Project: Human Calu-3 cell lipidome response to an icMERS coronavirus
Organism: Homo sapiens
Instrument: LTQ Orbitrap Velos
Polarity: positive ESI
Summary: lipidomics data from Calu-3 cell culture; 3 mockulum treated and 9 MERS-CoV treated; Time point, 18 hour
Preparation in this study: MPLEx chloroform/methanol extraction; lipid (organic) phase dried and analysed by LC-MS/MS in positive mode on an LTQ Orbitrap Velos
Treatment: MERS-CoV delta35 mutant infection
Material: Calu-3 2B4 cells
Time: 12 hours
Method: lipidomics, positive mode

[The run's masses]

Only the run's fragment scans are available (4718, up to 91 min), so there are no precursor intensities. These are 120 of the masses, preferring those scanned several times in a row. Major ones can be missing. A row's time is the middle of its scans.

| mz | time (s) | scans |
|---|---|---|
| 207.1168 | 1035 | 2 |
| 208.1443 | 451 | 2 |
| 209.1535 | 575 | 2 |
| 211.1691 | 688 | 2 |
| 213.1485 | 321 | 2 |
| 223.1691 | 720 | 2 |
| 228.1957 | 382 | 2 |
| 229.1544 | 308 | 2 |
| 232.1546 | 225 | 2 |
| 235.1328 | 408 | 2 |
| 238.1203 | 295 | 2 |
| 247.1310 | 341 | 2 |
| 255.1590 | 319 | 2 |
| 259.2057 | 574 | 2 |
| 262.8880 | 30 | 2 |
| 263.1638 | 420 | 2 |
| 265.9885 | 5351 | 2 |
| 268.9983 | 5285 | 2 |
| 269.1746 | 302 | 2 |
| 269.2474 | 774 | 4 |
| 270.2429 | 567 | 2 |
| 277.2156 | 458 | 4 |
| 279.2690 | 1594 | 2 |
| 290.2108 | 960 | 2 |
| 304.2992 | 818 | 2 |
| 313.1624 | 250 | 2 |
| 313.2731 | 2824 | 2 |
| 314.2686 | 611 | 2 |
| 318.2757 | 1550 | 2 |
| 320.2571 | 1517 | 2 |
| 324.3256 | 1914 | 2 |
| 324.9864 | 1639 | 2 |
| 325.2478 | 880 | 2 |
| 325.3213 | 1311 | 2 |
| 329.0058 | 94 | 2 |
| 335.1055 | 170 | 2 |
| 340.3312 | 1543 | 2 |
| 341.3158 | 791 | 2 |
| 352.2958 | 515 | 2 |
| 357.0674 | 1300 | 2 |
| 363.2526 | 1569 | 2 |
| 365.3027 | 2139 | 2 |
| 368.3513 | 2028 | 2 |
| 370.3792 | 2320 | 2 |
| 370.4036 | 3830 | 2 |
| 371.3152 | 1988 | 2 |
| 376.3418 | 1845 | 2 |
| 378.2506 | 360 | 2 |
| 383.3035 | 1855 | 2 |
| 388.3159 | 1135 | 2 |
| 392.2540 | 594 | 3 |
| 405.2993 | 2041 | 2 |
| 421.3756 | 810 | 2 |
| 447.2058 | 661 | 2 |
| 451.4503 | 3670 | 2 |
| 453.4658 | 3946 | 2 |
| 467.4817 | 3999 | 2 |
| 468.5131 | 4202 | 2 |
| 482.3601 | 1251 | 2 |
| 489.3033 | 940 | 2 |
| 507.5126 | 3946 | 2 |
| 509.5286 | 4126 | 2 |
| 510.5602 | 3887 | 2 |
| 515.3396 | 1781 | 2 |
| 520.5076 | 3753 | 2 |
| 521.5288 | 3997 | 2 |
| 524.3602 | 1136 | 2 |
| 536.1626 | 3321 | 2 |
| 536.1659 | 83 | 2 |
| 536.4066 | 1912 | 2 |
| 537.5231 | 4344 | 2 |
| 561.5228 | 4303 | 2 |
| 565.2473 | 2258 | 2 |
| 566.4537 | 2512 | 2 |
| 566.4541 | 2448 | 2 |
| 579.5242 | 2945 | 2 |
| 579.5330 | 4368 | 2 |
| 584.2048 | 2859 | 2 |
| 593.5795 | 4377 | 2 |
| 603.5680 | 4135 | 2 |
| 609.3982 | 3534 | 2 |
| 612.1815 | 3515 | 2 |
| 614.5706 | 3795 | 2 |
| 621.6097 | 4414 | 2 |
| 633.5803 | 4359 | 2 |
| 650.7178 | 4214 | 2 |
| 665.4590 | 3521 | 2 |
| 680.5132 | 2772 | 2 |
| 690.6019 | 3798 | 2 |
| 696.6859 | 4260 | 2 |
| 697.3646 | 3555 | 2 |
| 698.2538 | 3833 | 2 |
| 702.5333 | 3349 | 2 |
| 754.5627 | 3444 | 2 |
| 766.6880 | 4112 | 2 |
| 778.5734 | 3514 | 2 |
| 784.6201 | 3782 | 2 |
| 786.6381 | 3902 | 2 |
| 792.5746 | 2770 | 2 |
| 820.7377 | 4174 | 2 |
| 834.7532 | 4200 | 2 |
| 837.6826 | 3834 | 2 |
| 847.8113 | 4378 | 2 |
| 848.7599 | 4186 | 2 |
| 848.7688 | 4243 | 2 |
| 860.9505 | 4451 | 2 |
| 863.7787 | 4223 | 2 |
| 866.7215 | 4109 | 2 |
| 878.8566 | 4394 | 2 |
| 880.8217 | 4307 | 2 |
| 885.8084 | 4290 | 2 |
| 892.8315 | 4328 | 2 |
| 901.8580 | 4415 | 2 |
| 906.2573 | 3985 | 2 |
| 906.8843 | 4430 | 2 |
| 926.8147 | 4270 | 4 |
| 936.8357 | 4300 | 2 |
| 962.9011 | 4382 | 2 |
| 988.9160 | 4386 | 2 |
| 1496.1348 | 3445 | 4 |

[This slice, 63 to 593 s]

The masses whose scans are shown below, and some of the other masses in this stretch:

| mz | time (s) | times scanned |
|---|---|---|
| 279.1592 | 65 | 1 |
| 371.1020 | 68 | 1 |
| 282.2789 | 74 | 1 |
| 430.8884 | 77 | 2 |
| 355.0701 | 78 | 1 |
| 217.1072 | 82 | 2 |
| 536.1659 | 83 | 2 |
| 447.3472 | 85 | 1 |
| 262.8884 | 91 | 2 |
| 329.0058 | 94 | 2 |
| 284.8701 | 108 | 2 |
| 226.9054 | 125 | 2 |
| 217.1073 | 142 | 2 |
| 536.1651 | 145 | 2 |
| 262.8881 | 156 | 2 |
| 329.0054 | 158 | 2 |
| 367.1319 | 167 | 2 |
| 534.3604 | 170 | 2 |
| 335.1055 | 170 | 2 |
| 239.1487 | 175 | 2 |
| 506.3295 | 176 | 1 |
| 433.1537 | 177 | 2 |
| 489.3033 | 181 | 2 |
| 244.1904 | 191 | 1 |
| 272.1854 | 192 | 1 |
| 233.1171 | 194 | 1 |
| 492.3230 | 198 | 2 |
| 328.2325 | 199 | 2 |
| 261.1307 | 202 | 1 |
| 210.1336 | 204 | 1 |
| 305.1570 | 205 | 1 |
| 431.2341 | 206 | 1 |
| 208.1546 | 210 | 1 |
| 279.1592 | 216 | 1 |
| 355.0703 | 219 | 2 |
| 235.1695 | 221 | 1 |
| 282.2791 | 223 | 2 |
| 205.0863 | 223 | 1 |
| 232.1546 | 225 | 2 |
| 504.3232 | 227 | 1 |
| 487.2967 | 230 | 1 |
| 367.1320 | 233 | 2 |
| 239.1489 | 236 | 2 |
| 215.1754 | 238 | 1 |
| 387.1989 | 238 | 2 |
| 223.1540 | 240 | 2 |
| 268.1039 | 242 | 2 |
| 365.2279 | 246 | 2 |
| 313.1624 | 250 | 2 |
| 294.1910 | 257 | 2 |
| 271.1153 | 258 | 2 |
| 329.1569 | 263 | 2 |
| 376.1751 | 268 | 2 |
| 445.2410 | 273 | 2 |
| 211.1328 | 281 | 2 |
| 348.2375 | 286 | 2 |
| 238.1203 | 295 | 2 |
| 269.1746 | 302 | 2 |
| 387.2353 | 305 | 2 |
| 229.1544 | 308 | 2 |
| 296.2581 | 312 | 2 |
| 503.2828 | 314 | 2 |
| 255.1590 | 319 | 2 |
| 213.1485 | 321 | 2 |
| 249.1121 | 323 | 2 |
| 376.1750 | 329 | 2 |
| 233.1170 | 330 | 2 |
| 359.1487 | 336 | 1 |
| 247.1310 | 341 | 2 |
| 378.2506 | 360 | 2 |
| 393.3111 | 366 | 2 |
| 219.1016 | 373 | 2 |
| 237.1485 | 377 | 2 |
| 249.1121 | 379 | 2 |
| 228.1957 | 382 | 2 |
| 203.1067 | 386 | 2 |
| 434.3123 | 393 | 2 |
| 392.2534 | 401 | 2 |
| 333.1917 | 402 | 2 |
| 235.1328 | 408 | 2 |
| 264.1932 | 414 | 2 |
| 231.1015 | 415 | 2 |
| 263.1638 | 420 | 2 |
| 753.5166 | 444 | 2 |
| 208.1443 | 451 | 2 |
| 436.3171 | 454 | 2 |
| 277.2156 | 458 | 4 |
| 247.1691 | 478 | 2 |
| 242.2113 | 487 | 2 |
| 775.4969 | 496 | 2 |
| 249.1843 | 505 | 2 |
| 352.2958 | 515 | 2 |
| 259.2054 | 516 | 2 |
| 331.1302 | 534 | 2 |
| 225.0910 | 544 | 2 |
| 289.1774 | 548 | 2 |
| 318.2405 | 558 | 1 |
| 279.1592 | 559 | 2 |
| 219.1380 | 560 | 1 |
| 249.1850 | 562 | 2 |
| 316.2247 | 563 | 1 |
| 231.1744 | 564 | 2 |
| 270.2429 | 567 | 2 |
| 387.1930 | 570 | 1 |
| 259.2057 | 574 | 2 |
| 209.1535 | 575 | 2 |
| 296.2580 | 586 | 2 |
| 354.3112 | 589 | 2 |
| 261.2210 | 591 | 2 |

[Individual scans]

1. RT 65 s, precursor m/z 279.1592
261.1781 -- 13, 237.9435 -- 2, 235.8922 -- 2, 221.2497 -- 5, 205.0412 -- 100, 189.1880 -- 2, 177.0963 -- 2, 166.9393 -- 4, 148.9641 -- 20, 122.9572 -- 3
Best ion formula, uncertain: C16H23O4+. This scan alone may not settle the call. Much of the strong signal is not assigned to this ion.

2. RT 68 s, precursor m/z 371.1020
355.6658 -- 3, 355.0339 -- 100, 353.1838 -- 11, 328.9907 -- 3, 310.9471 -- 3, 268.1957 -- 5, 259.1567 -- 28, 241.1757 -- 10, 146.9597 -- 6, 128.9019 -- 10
Reads as siloxane background ion. This scan alone may not settle the call.

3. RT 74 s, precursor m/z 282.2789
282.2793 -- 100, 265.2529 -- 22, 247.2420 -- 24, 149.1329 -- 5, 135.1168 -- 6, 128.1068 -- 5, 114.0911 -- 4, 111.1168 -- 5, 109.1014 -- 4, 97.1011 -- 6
A weak lead: FA 18:1 amide, C18H35NO, [M+H]+.
Fragment ions:
282.2793: C18H36NO+ precursor
265.2529: C18H33O+ (loss of NH3)
247.2420: C18H31+ (loss of H2O + NH3)
149.1329: C11H17+
135.1168: C10H15+
128.1068: C7H14NO+
114.0911: C6H12NO+
111.1168: C8H15+
109.1014: C8H13+
97.1011: C7H13+

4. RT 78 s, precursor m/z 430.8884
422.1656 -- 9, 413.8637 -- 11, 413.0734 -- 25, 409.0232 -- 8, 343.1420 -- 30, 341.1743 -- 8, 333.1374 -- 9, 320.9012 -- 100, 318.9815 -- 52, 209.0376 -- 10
Reads as inorganic or metal-containing ion. This scan alone may not settle the call.

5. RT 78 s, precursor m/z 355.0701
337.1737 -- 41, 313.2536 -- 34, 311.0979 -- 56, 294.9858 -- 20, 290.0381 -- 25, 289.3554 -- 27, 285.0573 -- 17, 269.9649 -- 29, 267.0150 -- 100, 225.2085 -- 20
Reads as siloxane background ion. This scan alone may not settle the call.

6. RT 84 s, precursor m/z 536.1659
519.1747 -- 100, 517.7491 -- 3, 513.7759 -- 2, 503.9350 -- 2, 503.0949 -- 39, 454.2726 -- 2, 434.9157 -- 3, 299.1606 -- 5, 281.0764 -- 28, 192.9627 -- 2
Reads as siloxane background ion. This scan alone may not settle the call.

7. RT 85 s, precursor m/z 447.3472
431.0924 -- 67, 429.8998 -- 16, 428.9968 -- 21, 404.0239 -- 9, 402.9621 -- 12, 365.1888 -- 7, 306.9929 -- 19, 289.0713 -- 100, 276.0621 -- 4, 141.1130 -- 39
Best ion formula, uncertain: C28H47O4+. This scan alone may not settle the call. Much of the strong signal is not assigned to this ion.

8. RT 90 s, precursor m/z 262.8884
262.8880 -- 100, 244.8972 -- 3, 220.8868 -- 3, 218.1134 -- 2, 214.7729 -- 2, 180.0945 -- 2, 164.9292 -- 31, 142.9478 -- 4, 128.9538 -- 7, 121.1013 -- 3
Reads as inorganic or metal-containing ion.

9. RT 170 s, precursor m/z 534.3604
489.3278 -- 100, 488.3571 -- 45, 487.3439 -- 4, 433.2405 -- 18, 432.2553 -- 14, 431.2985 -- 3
Neutral losses: CH2O2 to 488.3571. Candidate ion formulas, none certain: C25H53NNaO9+ 0.54; C31H52NO4S+ 0.46. The first would be C25H53NO9 as [M+Na]+. Assuming C25H53NNaO9+: peaks explained: 488.3571 C24H51NNaO7+, 433.2405 C19H38NaO9+, 432.2553 C19H39NNaO8+.

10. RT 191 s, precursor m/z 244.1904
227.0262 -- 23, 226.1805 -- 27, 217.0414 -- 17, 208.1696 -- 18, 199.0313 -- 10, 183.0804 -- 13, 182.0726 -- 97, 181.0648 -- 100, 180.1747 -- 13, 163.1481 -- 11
Best ion formula, uncertain: C13H26NO3+. This scan alone may not settle the call. Much of the strong signal is not assigned to this ion.

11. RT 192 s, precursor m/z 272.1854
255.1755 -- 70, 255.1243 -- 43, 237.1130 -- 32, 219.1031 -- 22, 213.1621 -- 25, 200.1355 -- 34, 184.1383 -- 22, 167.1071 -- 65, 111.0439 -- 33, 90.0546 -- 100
Best ion formula, uncertain: C14H26NO4+.

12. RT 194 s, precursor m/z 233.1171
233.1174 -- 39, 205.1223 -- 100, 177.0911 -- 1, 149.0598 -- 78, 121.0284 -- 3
[M+H-H2O]+ of C14H18O4; a weak lead is 5-(4-ethoxyphenyl)-3-methyl-5-oxopentanoic acid, CCOc1ccc(C(=O)CC(C)CC(=O)O)cc1 or something close to it. Likely class: Organooxygen compounds.
Fragment ions:
233.1174: C14H17O3+ precursor
205.1223: C13H17O2+ (loss of CO)
149.0598: C9H9O2+ (loss of C5H8O)
Ranked candidates for C14H18O4 [M+H-H2O]+:
5-(4-ethoxyphenyl)-3-methyl-5-oxopentanoic acid, CCOc1ccc(C(=O)CC(C)CC(=O)O)cc1: 29%
not listed: 71%

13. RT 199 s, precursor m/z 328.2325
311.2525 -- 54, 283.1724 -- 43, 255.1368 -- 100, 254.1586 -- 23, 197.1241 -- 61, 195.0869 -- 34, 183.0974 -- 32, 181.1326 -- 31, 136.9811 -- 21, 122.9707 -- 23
Best ion formula, uncertain: C14H34NO7+. This scan alone may not settle the call. Much of the strong signal is not assigned to this ion.

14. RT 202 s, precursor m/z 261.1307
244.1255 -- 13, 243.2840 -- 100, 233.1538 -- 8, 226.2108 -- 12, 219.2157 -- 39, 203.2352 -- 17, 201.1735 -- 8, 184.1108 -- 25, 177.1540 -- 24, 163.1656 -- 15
Best ion formula, uncertain: C10H22NaO6+. Another ion of the same compound would help confirm this.

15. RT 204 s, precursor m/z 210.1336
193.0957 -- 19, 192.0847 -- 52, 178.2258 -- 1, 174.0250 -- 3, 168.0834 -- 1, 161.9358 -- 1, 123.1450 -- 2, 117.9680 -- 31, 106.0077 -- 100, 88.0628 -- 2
Composition C8H20NO5+; not identified further. This scan alone may not settle the call. Much of the strong signal is not assigned to this ion.

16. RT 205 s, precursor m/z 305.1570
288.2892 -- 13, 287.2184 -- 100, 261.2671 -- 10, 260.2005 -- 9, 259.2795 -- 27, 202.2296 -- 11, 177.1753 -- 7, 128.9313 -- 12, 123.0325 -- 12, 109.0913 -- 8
Composition C12H26NaO7+; not identified further. Another ion of the same compound would help confirm this. Much of the strong signal is not assigned to this ion.

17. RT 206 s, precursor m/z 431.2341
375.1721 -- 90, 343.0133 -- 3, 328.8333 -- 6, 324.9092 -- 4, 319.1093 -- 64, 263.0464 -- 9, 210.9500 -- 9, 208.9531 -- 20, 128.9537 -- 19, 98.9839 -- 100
Neutral losses: C4H8 to 375.1721. Candidate ion formulas, none certain: C25H36O4P+ 0.28.

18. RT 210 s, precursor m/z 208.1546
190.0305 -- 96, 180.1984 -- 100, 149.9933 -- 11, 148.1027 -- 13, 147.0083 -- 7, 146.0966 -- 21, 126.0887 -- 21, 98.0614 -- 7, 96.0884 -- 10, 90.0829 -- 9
Best ion formula, uncertain: C9H22NO4+. This scan alone may not settle the call. Much of the strong signal is not assigned to this ion.

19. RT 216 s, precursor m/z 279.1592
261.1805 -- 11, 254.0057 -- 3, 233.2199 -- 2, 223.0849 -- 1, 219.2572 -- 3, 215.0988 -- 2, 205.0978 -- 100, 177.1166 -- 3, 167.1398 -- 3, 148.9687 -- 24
Composition C16H23O4+; not identified further. This scan alone may not settle the call. Much of the strong signal is not assigned to this ion.

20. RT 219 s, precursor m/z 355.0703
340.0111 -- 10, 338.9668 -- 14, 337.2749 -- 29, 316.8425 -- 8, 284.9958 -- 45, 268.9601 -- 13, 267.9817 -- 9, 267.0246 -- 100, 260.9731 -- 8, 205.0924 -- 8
Reads as siloxane background ion. This scan alone may not settle the call.

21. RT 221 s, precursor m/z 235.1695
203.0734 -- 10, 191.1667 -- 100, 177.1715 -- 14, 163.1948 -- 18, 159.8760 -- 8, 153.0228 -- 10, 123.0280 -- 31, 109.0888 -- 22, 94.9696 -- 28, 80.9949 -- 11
Best ion formula, uncertain: C15H23O2+. This scan alone may not settle the call. Much of the strong signal is not assigned to this ion.

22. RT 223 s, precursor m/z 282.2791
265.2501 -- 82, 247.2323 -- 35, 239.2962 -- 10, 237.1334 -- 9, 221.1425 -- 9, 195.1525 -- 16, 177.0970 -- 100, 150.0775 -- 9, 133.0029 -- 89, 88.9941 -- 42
Best ion formula, uncertain: C18H36NO+. Much of the strong signal is not assigned to this ion.

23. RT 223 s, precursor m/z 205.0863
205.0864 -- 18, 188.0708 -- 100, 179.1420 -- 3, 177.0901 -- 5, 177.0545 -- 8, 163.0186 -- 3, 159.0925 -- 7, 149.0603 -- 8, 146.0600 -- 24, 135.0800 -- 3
Reads as calcium adduct ion (CaC7H16N3Na+).

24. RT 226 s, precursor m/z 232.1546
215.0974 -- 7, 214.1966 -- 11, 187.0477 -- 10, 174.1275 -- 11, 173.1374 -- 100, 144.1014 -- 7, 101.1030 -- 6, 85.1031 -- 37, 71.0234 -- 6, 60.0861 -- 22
No confident match or formula.

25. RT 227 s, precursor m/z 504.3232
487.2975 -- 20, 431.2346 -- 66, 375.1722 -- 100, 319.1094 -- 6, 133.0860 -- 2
Best ion formula, uncertain: C29H47NO4P+.
Fragment ions:
487.2975: C29H44O4P+ (loss of NH3)
431.2346: C25H36O4P+ (loss of C4H11N)
375.1722: C21H28O4P+
319.1094: C17H20O4P+
Ranked candidates for C29H43O4P [M+NH4]+:
CC(C)(C)c1cc2c(c(C(C)(C)C)c1)OP(=O)(O)Oc1c(cc(C(C)(C)C)cc1C(C)(C)C)C2: 47%
not listed: 53%

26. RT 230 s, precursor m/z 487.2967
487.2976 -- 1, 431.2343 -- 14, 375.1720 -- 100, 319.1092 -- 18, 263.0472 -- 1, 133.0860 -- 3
Tentatively CC(C)(C)c1cc2c(c(C(C)(C)C)c1)OP(=O)(O)Oc1c(cc(C(C)(C)C)cc1C(C)(C)C)C2 (C29H43O4P, [M+H]+). Likely class: Organic phosphoric acids and derivatives.
Fragment ions:
487.2976: C29H44O4P+ precursor
431.2343: C25H36O4P+ (loss of C4H8)
375.1720: C21H28O4P+
319.1092: C17H20O4P+
Ranked candidates for C29H43O4P [M+H]+:
CC(C)(C)c1cc2c(c(C(C)(C)C)c1)OP(=O)(O)Oc1c(cc(C(C)(C)C)cc1C(C)(C)C)C2: 52%
not listed: 48%

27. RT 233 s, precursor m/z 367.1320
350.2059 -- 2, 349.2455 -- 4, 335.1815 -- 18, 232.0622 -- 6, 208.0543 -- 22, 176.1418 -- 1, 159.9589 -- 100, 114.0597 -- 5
Composition C17H23N2O5S+; not identified further. This scan alone may not settle the call.

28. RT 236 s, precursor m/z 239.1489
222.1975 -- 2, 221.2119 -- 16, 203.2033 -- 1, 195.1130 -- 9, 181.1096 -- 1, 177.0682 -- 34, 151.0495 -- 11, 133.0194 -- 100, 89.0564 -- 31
Composition C10H23O6+; not identified further. This scan alone may not settle the call. Much of the strong signal is not assigned to this ion.

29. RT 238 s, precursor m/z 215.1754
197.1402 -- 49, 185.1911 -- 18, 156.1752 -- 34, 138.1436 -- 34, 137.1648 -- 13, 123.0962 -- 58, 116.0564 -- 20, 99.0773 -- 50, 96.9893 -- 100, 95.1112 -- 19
Composition C11H23N2O2+; not identified further. This scan alone may not settle the call. Much of the strong signal is not assigned to this ion.

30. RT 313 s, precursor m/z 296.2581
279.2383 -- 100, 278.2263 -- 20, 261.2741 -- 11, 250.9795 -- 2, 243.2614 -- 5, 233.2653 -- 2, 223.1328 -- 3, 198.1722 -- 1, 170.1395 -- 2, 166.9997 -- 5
Best ion formula, uncertain: C18H34NO2+. Much of the strong signal is not assigned to this ion.

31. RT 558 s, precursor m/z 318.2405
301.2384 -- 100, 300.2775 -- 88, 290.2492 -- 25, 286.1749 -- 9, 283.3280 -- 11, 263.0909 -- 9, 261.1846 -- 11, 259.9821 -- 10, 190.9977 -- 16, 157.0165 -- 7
Composition C18H33NNaO2+; not identified further. Another ion of the same compound would help confirm this.

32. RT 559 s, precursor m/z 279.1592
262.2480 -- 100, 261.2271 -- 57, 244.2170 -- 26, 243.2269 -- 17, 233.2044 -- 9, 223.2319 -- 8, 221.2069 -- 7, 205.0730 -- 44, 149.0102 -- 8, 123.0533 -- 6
Composition C16H23O4+; not identified further. This scan alone may not settle the call. Much of the strong signal is not assigned to this ion.

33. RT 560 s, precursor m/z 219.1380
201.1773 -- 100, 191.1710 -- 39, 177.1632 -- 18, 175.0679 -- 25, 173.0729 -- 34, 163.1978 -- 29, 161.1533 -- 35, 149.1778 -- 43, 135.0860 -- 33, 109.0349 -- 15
Best ion formula, uncertain: C14H19O2+. This scan alone may not settle the call. Much of the strong signal is not assigned to this ion.

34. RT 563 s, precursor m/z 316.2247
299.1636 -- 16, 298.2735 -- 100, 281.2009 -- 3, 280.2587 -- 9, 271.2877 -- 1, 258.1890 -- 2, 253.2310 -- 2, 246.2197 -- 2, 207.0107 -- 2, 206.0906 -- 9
Composition C18H31NNaO2+; not identified further. Another ion of the same compound would help confirm this. Much of the strong signal is not assigned to this ion.

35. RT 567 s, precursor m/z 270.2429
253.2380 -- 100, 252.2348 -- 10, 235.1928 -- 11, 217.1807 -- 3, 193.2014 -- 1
Best ion formula, uncertain: C16H32NO2+.

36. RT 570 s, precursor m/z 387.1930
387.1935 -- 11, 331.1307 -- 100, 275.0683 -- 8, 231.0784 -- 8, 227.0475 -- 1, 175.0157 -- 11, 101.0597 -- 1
Neutral losses: C4H8 to 331.1307. Candidate ion formulas, none certain: C19H32O6P+ 0.44.

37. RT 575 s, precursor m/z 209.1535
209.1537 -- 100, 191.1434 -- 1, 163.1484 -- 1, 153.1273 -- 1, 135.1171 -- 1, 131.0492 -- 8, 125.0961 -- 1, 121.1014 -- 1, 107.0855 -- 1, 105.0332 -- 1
Likely formula C13H20O2 ([M+H]+, ion C13H21O2+).
Fragment ions:
209.1537: C13H21O2+ precursor
191.1434: C13H19O+ (loss of H2O)
163.1484: C12H19+ (loss of CH2O2)
153.1273: C10H17O+ (loss of C3H4O)
135.1171: C10H15+ (loss of C3H6O2)
125.0961: C8H13O+ (loss of C5H8O)
121.1014: C9H13+ (loss of C4H8O2)
107.0855: C8H11+
105.0332: C7H5O+

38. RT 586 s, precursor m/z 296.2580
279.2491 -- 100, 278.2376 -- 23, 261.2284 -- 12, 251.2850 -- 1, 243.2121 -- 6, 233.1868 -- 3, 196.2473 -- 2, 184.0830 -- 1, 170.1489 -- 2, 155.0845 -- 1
Composition C18H34NO2+; not identified further. This scan alone may not settle the call. Much of the strong signal is not assigned to this ion.

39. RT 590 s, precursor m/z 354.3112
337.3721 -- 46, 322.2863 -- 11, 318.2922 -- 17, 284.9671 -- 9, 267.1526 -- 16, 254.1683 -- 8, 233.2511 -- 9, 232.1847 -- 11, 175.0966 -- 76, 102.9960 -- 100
Reads as siloxane background ion. This scan alone may not settle the call.

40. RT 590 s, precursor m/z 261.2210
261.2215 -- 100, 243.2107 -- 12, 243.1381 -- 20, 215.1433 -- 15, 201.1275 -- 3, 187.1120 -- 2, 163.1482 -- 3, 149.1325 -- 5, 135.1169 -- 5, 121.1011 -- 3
Composition C18H29O+; not identified further.

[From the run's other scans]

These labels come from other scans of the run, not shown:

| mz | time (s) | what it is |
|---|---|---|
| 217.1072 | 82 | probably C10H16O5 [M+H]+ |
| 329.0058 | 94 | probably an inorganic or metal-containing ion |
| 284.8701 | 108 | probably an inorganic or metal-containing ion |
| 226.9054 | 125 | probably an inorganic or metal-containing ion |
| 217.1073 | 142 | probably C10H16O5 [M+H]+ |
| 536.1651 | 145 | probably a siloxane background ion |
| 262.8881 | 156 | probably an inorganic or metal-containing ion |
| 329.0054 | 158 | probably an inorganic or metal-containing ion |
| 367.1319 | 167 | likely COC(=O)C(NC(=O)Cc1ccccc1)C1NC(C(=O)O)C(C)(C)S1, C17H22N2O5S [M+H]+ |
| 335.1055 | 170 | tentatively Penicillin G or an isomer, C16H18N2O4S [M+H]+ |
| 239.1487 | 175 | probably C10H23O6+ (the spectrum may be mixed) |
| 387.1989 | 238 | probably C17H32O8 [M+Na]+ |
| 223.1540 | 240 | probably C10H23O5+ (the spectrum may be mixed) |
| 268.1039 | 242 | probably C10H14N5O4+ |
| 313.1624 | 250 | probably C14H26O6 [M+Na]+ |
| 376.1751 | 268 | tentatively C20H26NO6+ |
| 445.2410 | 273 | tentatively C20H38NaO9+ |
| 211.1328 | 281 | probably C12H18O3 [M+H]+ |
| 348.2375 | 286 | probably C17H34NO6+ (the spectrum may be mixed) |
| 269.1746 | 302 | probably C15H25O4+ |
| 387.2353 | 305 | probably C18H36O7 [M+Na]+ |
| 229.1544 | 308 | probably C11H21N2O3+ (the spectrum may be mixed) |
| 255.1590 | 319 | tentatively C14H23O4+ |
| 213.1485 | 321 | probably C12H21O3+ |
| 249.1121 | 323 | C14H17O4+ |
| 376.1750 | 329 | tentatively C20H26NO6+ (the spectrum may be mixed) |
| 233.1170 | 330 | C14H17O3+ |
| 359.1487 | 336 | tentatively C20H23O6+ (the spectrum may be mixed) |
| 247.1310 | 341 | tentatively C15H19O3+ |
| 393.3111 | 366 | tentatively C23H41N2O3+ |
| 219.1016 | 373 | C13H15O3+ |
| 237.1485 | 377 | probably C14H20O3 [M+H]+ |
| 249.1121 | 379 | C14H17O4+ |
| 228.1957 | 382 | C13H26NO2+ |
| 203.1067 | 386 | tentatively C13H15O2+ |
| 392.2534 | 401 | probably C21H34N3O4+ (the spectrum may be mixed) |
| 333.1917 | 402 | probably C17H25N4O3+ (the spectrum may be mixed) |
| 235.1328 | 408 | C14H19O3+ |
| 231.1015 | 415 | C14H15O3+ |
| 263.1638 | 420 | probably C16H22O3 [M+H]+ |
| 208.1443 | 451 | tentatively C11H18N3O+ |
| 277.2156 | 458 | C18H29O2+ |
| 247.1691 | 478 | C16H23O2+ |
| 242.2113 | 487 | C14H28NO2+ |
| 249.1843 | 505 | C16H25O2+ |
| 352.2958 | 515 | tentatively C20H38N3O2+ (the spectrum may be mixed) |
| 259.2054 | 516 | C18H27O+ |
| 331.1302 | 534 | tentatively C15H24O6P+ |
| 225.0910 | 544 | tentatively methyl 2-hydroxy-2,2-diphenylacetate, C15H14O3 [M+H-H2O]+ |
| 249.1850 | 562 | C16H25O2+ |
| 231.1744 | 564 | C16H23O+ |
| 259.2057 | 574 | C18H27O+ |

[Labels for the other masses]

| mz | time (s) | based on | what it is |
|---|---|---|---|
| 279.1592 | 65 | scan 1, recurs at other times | tentatively C16H23O4+ (the spectrum may be mixed) (perhaps background, or a peak's tail) |
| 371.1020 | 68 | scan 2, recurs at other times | probably a siloxane background ion (perhaps background, or a peak's tail) |
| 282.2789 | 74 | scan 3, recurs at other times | tentatively FA 18:1 amide, C18H35NO [M+H]+, usually a lab contaminant (perhaps background, or a peak's tail) |
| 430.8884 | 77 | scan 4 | probably an inorganic or metal-containing ion |
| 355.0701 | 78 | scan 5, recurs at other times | probably a siloxane background ion (perhaps background, or a peak's tail) |
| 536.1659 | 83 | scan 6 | probably a siloxane background ion |
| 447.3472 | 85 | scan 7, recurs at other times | tentatively C28H47O4+ (the spectrum may be mixed) (perhaps background, or a peak's tail) |
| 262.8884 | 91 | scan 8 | probably an inorganic or metal-containing ion |
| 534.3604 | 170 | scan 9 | unknown |
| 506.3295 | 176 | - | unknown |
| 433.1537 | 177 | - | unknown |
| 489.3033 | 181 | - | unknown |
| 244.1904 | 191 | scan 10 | tentatively C13H26NO3+ (the spectrum may be mixed) |
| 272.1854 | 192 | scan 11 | tentatively C14H26NO4+ |
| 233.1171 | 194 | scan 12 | tentatively 5-(4-ethoxyphenyl)-3-methyl-5-oxopentanoic acid or an isomer, C14H18O4 [M+H-H2O]+ |
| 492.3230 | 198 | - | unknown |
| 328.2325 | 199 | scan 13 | tentatively C14H34NO7+ (the spectrum may be mixed) |
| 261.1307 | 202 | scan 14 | tentatively C10H22NaO6+ |
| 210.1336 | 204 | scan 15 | probably C8H20NO5+ (the spectrum may be mixed) |
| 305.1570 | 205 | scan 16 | probably C12H26NaO7+ (the spectrum may be mixed) |
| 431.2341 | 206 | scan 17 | unknown |
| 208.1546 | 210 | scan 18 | tentatively C9H22NO4+ (the spectrum may be mixed) |
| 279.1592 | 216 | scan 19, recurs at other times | probably C16H23O4+ (the spectrum may be mixed) (perhaps background, or a peak's tail) |
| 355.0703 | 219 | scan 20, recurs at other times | probably a siloxane background ion (perhaps background, or a peak's tail) |
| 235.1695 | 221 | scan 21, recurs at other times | tentatively C15H23O2+ (the spectrum may be mixed) (perhaps background, or a peak's tail) |
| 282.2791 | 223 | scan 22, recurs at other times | tentatively C18H36NO+ (the spectrum may be mixed) (perhaps background, or a peak's tail) |
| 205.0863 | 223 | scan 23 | probably a calcium adduct ion |
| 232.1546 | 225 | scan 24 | unknown |
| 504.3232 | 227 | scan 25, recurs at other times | tentatively C29H47NO4P+ (perhaps background, or a peak's tail) |
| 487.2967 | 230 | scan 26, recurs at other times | tentatively CC(C)(C)c1cc2c(c(C(C)(C)C)c1)OP(=O)(O)Oc1c(cc(C(C)(C)C)cc1C(C)(C)C)C2, C29H43O4P [M+H]+, usually a lab contaminant (perhaps background, or a peak's tail) |
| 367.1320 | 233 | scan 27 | probably C17H23N2O5S+ |
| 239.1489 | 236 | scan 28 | probably C10H23O6+ (the spectrum may be mixed) |
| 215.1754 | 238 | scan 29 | probably C11H23N2O2+ (the spectrum may be mixed) |
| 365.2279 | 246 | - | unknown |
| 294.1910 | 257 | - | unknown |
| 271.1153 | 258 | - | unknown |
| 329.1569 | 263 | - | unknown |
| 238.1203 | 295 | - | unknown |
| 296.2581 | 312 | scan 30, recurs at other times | tentatively C18H34NO2+ (the spectrum may be mixed) (perhaps background, or a peak's tail) |
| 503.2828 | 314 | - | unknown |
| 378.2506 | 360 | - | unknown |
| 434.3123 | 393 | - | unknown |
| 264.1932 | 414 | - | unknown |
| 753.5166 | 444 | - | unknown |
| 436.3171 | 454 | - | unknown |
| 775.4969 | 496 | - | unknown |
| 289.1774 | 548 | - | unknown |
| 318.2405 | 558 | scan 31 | probably C18H33NNaO2+ |
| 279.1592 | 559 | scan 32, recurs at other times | probably C16H23O4+ (the spectrum may be mixed) (perhaps background, or a peak's tail) |
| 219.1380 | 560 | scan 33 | tentatively C14H19O2+ (the spectrum may be mixed) |
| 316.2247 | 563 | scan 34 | probably C18H31NNaO2+ (the spectrum may be mixed) |
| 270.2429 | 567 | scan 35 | tentatively C16H32NO2+ |
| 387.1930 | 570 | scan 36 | unknown |
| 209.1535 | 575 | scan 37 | probably C13H20O2 [M+H]+ |
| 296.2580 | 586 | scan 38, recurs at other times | probably C18H34NO2+ (the spectrum may be mixed) (perhaps background, or a peak's tail) |
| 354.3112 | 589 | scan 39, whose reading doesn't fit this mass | unknown |
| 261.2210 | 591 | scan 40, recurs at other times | probably C18H29O+ (perhaps background, or a peak's tail) |